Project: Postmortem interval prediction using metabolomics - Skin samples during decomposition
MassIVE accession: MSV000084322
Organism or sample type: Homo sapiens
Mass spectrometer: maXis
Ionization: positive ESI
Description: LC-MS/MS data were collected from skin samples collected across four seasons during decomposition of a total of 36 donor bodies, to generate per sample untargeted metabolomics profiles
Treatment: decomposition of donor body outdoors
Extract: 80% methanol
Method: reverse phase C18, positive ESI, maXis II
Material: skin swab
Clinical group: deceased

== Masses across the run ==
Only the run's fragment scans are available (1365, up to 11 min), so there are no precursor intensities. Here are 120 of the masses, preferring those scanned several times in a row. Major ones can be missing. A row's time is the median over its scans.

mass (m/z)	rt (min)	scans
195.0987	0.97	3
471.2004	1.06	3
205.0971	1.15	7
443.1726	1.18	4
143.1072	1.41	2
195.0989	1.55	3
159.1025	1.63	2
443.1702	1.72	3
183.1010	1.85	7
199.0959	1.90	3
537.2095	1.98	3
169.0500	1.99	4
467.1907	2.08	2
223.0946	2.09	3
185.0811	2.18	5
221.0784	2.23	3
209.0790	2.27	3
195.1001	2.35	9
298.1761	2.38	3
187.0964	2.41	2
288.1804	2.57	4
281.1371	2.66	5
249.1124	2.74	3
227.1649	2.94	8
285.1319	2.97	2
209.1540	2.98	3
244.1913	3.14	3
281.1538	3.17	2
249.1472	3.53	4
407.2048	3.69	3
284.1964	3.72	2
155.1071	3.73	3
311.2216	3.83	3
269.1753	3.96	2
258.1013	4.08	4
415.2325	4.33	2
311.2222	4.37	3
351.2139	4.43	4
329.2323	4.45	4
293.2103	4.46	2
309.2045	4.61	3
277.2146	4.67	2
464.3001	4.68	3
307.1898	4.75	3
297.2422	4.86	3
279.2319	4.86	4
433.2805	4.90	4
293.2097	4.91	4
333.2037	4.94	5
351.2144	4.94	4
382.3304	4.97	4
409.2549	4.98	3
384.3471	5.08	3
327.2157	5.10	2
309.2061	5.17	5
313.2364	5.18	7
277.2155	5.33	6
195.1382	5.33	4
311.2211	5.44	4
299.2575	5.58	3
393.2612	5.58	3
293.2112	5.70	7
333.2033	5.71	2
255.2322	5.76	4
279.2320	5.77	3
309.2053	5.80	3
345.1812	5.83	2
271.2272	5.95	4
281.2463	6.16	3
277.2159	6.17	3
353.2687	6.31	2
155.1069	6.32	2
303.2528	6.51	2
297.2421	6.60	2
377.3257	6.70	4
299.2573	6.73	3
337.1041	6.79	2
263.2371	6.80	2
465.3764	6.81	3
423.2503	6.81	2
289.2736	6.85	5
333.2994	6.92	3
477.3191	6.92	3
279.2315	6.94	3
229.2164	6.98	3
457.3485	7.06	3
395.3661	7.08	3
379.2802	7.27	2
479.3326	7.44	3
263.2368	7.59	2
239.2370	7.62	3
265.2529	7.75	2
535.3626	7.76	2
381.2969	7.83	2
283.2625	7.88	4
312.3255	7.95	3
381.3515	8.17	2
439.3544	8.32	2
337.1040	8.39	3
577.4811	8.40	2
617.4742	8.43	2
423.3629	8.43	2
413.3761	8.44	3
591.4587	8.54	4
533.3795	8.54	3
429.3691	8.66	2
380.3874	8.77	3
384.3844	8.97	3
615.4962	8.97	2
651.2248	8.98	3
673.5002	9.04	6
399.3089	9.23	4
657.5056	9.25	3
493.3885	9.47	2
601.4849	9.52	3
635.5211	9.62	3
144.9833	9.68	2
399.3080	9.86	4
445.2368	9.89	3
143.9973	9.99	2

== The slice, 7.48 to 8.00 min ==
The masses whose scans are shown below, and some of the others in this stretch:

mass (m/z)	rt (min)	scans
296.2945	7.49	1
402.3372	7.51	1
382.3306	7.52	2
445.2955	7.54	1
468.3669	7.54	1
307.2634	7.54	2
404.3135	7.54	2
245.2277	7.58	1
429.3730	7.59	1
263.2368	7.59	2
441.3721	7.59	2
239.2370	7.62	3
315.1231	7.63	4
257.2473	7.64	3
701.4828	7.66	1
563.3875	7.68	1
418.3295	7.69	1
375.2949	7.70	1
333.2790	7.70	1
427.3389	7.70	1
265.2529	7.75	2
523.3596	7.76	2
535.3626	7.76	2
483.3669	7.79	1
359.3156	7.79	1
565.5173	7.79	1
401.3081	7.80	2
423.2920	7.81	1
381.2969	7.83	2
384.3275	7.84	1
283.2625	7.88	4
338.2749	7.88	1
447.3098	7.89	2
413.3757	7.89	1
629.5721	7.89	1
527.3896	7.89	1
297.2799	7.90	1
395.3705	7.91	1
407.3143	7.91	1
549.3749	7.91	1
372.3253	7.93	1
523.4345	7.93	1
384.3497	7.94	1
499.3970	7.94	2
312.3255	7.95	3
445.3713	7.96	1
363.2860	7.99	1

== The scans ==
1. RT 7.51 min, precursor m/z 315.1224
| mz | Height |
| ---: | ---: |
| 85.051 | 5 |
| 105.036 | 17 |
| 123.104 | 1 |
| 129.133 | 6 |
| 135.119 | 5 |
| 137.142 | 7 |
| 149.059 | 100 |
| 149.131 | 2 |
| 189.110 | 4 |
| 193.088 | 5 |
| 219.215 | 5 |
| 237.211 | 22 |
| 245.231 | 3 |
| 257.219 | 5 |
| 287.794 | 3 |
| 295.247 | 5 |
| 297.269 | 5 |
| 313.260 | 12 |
Tentatively Diethylene glycol dibenzoate, O=C(OCCOCCOC(=O)c1ccccc1)c1ccccc1 (C18H18O5, [M+H]+). (p = 0.57).
Ranked candidates for C18H18O5 [M+H]+:
Diethylene glycol dibenzoate, O=C(OCCOCCOC(=O)c1ccccc1)c1ccccc1 0.57
other 0.43
Annotated peaks:
m/z 135.119 C10H15+
m/z 149.059 C9H9O2+

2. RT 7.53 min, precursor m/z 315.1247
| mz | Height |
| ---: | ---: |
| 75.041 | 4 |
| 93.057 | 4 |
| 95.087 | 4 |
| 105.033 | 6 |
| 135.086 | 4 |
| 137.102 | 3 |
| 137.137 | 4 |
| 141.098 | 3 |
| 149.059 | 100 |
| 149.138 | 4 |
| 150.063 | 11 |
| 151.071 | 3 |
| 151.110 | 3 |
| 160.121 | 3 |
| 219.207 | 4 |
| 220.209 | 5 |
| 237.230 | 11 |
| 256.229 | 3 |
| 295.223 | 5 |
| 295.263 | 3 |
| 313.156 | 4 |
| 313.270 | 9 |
[M+H]+ of C18H18O5; a weak lead is Diethylene glycol dibenzoate, O=C(OCCOCCOC(=O)c1ccccc1)c1ccccc1 or something close to it. (p = 0.57).
Ranked candidates for C18H18O5 [M+H]+:
Diethylene glycol dibenzoate, O=C(OCCOCCOC(=O)c1ccccc1)c1ccccc1 0.43
other 0.57
Annotated peaks:
m/z 95.087 C7H11+
m/z 105.033 C7H5O+
m/z 149.059 C9H9O2+

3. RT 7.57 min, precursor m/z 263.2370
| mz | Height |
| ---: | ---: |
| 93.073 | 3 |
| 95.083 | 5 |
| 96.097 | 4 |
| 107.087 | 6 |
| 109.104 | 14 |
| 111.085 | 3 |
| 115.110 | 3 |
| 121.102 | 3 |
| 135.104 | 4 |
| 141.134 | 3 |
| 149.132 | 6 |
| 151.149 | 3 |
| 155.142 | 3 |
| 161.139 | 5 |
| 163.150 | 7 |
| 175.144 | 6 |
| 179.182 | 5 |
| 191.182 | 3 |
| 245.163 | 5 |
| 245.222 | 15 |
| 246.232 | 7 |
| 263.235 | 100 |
The ion is C18H31O+.

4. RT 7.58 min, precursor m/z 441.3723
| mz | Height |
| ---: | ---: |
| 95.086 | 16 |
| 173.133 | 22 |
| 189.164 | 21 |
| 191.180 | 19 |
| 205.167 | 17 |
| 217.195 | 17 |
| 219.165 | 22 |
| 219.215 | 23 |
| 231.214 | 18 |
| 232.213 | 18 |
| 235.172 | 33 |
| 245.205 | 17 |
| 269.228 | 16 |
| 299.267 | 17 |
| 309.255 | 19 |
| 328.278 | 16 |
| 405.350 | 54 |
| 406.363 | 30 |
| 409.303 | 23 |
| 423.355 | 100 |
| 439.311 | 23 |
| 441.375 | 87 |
Tentative composition C30H49O2+.

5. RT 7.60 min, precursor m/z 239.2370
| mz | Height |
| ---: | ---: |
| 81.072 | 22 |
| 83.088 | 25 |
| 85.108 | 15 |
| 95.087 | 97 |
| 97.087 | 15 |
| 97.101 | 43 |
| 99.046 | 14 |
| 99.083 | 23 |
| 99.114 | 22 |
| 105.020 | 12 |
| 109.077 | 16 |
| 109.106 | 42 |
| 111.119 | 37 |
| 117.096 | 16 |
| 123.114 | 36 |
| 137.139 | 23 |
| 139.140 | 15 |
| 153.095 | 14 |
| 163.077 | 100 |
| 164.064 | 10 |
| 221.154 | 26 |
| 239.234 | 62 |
Small ions: 111.119 C8H15+, 97.101 C7H13+, 95.087 C7H11+. No confident formula. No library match.

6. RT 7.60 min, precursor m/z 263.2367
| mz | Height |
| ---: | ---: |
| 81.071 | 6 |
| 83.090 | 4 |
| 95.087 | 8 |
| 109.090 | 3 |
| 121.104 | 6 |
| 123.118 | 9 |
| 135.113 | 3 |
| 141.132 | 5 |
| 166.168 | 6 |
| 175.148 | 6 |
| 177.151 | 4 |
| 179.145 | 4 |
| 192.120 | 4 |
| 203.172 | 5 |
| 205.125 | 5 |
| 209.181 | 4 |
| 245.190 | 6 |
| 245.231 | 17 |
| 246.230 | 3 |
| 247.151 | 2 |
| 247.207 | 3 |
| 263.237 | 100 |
Tentative composition C18H31O+.

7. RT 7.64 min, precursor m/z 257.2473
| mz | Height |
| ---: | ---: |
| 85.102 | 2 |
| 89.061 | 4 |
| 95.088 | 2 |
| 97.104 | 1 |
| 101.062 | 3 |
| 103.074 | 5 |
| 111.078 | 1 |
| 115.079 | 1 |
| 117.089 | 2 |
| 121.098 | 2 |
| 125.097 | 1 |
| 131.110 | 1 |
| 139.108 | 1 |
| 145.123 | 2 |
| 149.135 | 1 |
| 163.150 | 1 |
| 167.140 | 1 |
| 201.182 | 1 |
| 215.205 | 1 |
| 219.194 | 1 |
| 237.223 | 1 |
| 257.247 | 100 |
The ion is C16H33O2+.

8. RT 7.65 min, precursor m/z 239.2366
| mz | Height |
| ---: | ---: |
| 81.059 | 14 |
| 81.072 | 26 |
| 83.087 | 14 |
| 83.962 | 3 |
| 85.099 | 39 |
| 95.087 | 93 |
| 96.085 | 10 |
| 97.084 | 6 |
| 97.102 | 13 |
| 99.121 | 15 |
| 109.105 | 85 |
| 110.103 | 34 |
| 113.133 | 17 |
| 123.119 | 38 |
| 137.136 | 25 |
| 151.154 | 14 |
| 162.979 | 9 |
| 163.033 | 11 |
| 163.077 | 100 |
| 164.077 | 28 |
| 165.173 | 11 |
The ion is C16H31O+. A better scan would help confirm this. Much of the strong signal is not assigned to this ion.

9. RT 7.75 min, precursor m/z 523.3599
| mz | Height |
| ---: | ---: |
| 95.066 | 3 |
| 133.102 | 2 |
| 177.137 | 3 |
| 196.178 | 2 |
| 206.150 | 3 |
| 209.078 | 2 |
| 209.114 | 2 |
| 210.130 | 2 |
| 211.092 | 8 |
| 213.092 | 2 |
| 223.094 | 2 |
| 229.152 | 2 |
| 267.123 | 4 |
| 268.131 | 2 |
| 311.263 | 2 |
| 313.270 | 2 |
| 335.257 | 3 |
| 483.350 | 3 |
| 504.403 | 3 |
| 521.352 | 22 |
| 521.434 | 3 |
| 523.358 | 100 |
The ion is C28H52NaO7+. This ion alone may not settle the call.

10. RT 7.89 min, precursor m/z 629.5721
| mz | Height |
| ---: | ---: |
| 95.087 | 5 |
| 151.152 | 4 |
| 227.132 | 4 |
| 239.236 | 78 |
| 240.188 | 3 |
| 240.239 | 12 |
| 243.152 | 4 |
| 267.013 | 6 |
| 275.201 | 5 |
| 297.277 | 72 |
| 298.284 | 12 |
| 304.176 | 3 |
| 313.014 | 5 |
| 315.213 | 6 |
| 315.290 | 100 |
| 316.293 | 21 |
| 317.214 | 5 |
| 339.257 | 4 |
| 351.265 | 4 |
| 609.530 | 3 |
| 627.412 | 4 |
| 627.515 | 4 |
Tentative composition C38H77O6+. This ion alone may not settle the call. (p = 0.56).
Annotated peaks:
m/z 95.087 C7H11+
m/z 239.236 C16H31O+
m/z 275.201 C18H27O2+
m/z 297.277 C19H37O2+
m/z 315.290 C19H39O3+

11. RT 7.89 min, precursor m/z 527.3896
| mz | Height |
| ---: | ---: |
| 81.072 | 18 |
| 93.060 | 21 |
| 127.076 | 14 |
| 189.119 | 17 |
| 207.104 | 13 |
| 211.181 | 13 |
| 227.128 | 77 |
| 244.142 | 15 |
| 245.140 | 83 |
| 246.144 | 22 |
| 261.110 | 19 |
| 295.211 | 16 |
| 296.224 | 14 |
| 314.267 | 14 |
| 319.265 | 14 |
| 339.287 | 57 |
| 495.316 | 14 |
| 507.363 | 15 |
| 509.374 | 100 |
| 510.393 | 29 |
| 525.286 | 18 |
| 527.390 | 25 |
The ion is C30H55O7+. A better scan would help confirm this.

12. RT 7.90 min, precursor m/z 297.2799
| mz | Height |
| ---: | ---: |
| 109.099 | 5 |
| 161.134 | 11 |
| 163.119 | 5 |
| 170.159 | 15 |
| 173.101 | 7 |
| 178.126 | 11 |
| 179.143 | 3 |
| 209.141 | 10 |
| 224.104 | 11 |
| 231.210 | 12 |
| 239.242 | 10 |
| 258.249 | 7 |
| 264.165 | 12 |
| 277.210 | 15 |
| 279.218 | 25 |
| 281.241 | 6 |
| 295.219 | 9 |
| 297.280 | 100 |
Tentative composition C19H37O2+. A better scan would help confirm this.

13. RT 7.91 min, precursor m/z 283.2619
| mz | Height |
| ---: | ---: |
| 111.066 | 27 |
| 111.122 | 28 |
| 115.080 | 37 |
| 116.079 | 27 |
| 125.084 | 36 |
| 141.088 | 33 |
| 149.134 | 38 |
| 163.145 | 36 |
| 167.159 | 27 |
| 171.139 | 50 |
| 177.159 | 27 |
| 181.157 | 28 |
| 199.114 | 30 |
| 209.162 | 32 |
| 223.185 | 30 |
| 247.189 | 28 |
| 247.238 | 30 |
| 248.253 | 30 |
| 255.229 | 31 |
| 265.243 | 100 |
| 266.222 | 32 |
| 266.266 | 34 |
Tentative composition C18H35O2+. Much of the strong signal is not assigned to this ion.

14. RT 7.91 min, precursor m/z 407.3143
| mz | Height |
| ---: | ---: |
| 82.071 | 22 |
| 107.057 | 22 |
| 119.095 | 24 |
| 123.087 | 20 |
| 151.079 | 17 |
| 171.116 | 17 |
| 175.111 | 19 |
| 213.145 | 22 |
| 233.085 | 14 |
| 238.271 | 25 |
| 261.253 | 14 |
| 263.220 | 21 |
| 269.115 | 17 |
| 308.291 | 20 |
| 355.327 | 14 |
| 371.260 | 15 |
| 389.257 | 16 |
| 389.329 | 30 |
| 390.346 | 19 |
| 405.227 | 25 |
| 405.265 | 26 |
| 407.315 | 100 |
Tentative composition C23H44NaO4+. This ion alone may not settle the call. Much of the strong signal is not assigned to this ion.

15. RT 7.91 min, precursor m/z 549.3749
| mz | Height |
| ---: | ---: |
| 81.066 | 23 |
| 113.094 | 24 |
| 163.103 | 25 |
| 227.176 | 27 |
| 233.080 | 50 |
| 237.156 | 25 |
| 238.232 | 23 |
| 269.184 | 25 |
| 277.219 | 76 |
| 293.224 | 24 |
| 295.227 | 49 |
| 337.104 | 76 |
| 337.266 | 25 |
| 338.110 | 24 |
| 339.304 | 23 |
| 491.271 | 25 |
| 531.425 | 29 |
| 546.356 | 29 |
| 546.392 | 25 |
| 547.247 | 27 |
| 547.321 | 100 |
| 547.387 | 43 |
The ion is C30H54NaO7+. This ion alone may not settle the call. Much of the strong signal is not assigned to this ion.

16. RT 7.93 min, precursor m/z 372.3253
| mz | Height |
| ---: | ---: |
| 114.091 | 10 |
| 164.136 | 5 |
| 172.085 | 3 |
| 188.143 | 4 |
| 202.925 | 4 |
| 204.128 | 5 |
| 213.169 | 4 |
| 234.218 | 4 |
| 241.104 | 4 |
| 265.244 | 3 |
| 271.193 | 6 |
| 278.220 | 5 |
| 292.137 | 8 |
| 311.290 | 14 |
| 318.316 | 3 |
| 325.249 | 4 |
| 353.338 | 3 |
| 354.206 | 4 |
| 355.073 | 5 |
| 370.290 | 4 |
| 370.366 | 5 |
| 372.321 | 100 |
Tentative composition C23H43NNaO+. This ion alone may not settle the call.

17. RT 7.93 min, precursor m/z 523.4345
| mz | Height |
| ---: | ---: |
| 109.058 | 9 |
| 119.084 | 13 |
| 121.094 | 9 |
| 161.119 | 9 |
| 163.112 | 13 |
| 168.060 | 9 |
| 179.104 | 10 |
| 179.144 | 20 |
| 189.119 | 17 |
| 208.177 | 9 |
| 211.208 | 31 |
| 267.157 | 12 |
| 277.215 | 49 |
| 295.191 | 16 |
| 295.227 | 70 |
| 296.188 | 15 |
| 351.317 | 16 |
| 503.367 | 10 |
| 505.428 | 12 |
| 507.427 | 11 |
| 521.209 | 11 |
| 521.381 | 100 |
Precursor loses H2O to 505.428. No confident formula. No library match.

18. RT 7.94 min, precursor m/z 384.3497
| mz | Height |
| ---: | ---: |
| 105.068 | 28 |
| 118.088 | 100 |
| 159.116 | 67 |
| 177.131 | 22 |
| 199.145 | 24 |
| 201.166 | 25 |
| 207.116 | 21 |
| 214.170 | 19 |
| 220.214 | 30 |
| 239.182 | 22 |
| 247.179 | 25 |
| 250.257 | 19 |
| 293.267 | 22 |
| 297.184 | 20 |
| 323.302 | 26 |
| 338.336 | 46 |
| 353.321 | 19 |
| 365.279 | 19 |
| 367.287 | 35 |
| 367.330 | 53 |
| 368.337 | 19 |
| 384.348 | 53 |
Tentative composition C23H46NO3+. A better scan would help confirm this. Much of the strong signal is not assigned to this ion.

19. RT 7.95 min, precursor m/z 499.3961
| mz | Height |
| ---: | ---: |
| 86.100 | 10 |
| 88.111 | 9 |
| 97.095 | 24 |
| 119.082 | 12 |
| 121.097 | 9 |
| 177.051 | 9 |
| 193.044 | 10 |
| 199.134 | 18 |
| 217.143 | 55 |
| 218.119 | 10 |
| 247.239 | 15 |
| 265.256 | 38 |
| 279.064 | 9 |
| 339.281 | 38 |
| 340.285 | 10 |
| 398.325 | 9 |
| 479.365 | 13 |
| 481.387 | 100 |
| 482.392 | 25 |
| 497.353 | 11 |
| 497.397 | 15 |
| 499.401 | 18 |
Tentative composition C29H55O6+. A better scan would help confirm this. (p = 0.76).
Annotated peaks:
m/z 199.134 C11H19O3+
m/z 217.143 C11H21O4+
m/z 247.239 C18H31+
m/z 265.256 C18H33O+
m/z 481.387 C29H53O5+ (H2O lost)
m/z 499.401 C29H55O6+ precursor

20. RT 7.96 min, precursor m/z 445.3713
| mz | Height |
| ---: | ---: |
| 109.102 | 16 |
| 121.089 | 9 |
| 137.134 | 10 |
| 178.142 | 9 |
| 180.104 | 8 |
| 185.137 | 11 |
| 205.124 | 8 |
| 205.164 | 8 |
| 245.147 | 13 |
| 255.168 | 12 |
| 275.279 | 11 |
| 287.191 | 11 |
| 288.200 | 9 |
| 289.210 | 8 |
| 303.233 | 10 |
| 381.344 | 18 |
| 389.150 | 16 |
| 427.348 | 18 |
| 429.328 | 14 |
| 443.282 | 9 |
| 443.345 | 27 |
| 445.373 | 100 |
Tentative composition C29H49O3+. A better scan would help confirm this.

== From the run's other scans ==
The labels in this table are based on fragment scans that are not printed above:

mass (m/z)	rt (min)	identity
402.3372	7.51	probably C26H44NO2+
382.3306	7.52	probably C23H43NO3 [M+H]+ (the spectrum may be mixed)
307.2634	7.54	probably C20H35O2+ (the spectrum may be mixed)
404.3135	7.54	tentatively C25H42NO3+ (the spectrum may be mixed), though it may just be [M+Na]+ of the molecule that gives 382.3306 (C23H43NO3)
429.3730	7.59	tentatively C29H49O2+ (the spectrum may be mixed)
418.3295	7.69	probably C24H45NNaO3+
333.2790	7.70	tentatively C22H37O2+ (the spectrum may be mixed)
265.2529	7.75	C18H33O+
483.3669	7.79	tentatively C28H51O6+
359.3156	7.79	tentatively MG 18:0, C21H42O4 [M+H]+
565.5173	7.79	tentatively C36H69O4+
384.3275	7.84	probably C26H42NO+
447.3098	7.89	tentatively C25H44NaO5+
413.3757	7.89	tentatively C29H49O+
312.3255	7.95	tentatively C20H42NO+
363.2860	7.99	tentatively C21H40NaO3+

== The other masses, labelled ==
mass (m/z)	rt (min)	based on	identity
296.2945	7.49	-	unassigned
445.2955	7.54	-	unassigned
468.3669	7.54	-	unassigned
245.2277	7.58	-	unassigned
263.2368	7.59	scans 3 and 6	probably C18H31O+
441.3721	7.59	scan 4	tentatively C30H49O2+
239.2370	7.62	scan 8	probably C16H31O+ (the spectrum may be mixed)
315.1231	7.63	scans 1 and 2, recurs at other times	tentatively Diethylene glycol dibenzoate, C18H18O5 [M+H]+, usually a lab contaminant (perhaps background, or a peak's tail)
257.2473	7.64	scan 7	probably C16H33O2+
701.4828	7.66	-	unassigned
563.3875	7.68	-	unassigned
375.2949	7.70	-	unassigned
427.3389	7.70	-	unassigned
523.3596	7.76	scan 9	probably C28H52NaO7+
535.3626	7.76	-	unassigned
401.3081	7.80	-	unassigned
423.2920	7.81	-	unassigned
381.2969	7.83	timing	probably [M+Na]+ of the molecule that gives 359.3156 (tentatively MG 18:0)
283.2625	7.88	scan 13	tentatively C18H35O2+ (the spectrum may be mixed)
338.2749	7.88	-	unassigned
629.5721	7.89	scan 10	tentatively C38H77O6+
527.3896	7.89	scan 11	probably C30H55O7+
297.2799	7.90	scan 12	tentatively C19H37O2+
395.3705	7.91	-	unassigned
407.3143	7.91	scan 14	tentatively C23H44NaO4+ (the spectrum may be mixed)
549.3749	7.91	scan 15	probably C30H54NaO7+ (the spectrum may be mixed)
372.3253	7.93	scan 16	tentatively C23H43NNaO+
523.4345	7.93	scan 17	unassigned
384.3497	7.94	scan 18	tentatively C23H46NO3+ (the spectrum may be mixed)
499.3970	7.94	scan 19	tentatively C29H55O6+
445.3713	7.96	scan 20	tentatively C29H49O3+

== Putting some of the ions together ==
- At 7.79 min, 2 masses probably come from one molecule, tentatively MG 18:0 (C21H42O4): 359.3156 [M+H]+ and 381.2969 [M+Na]+.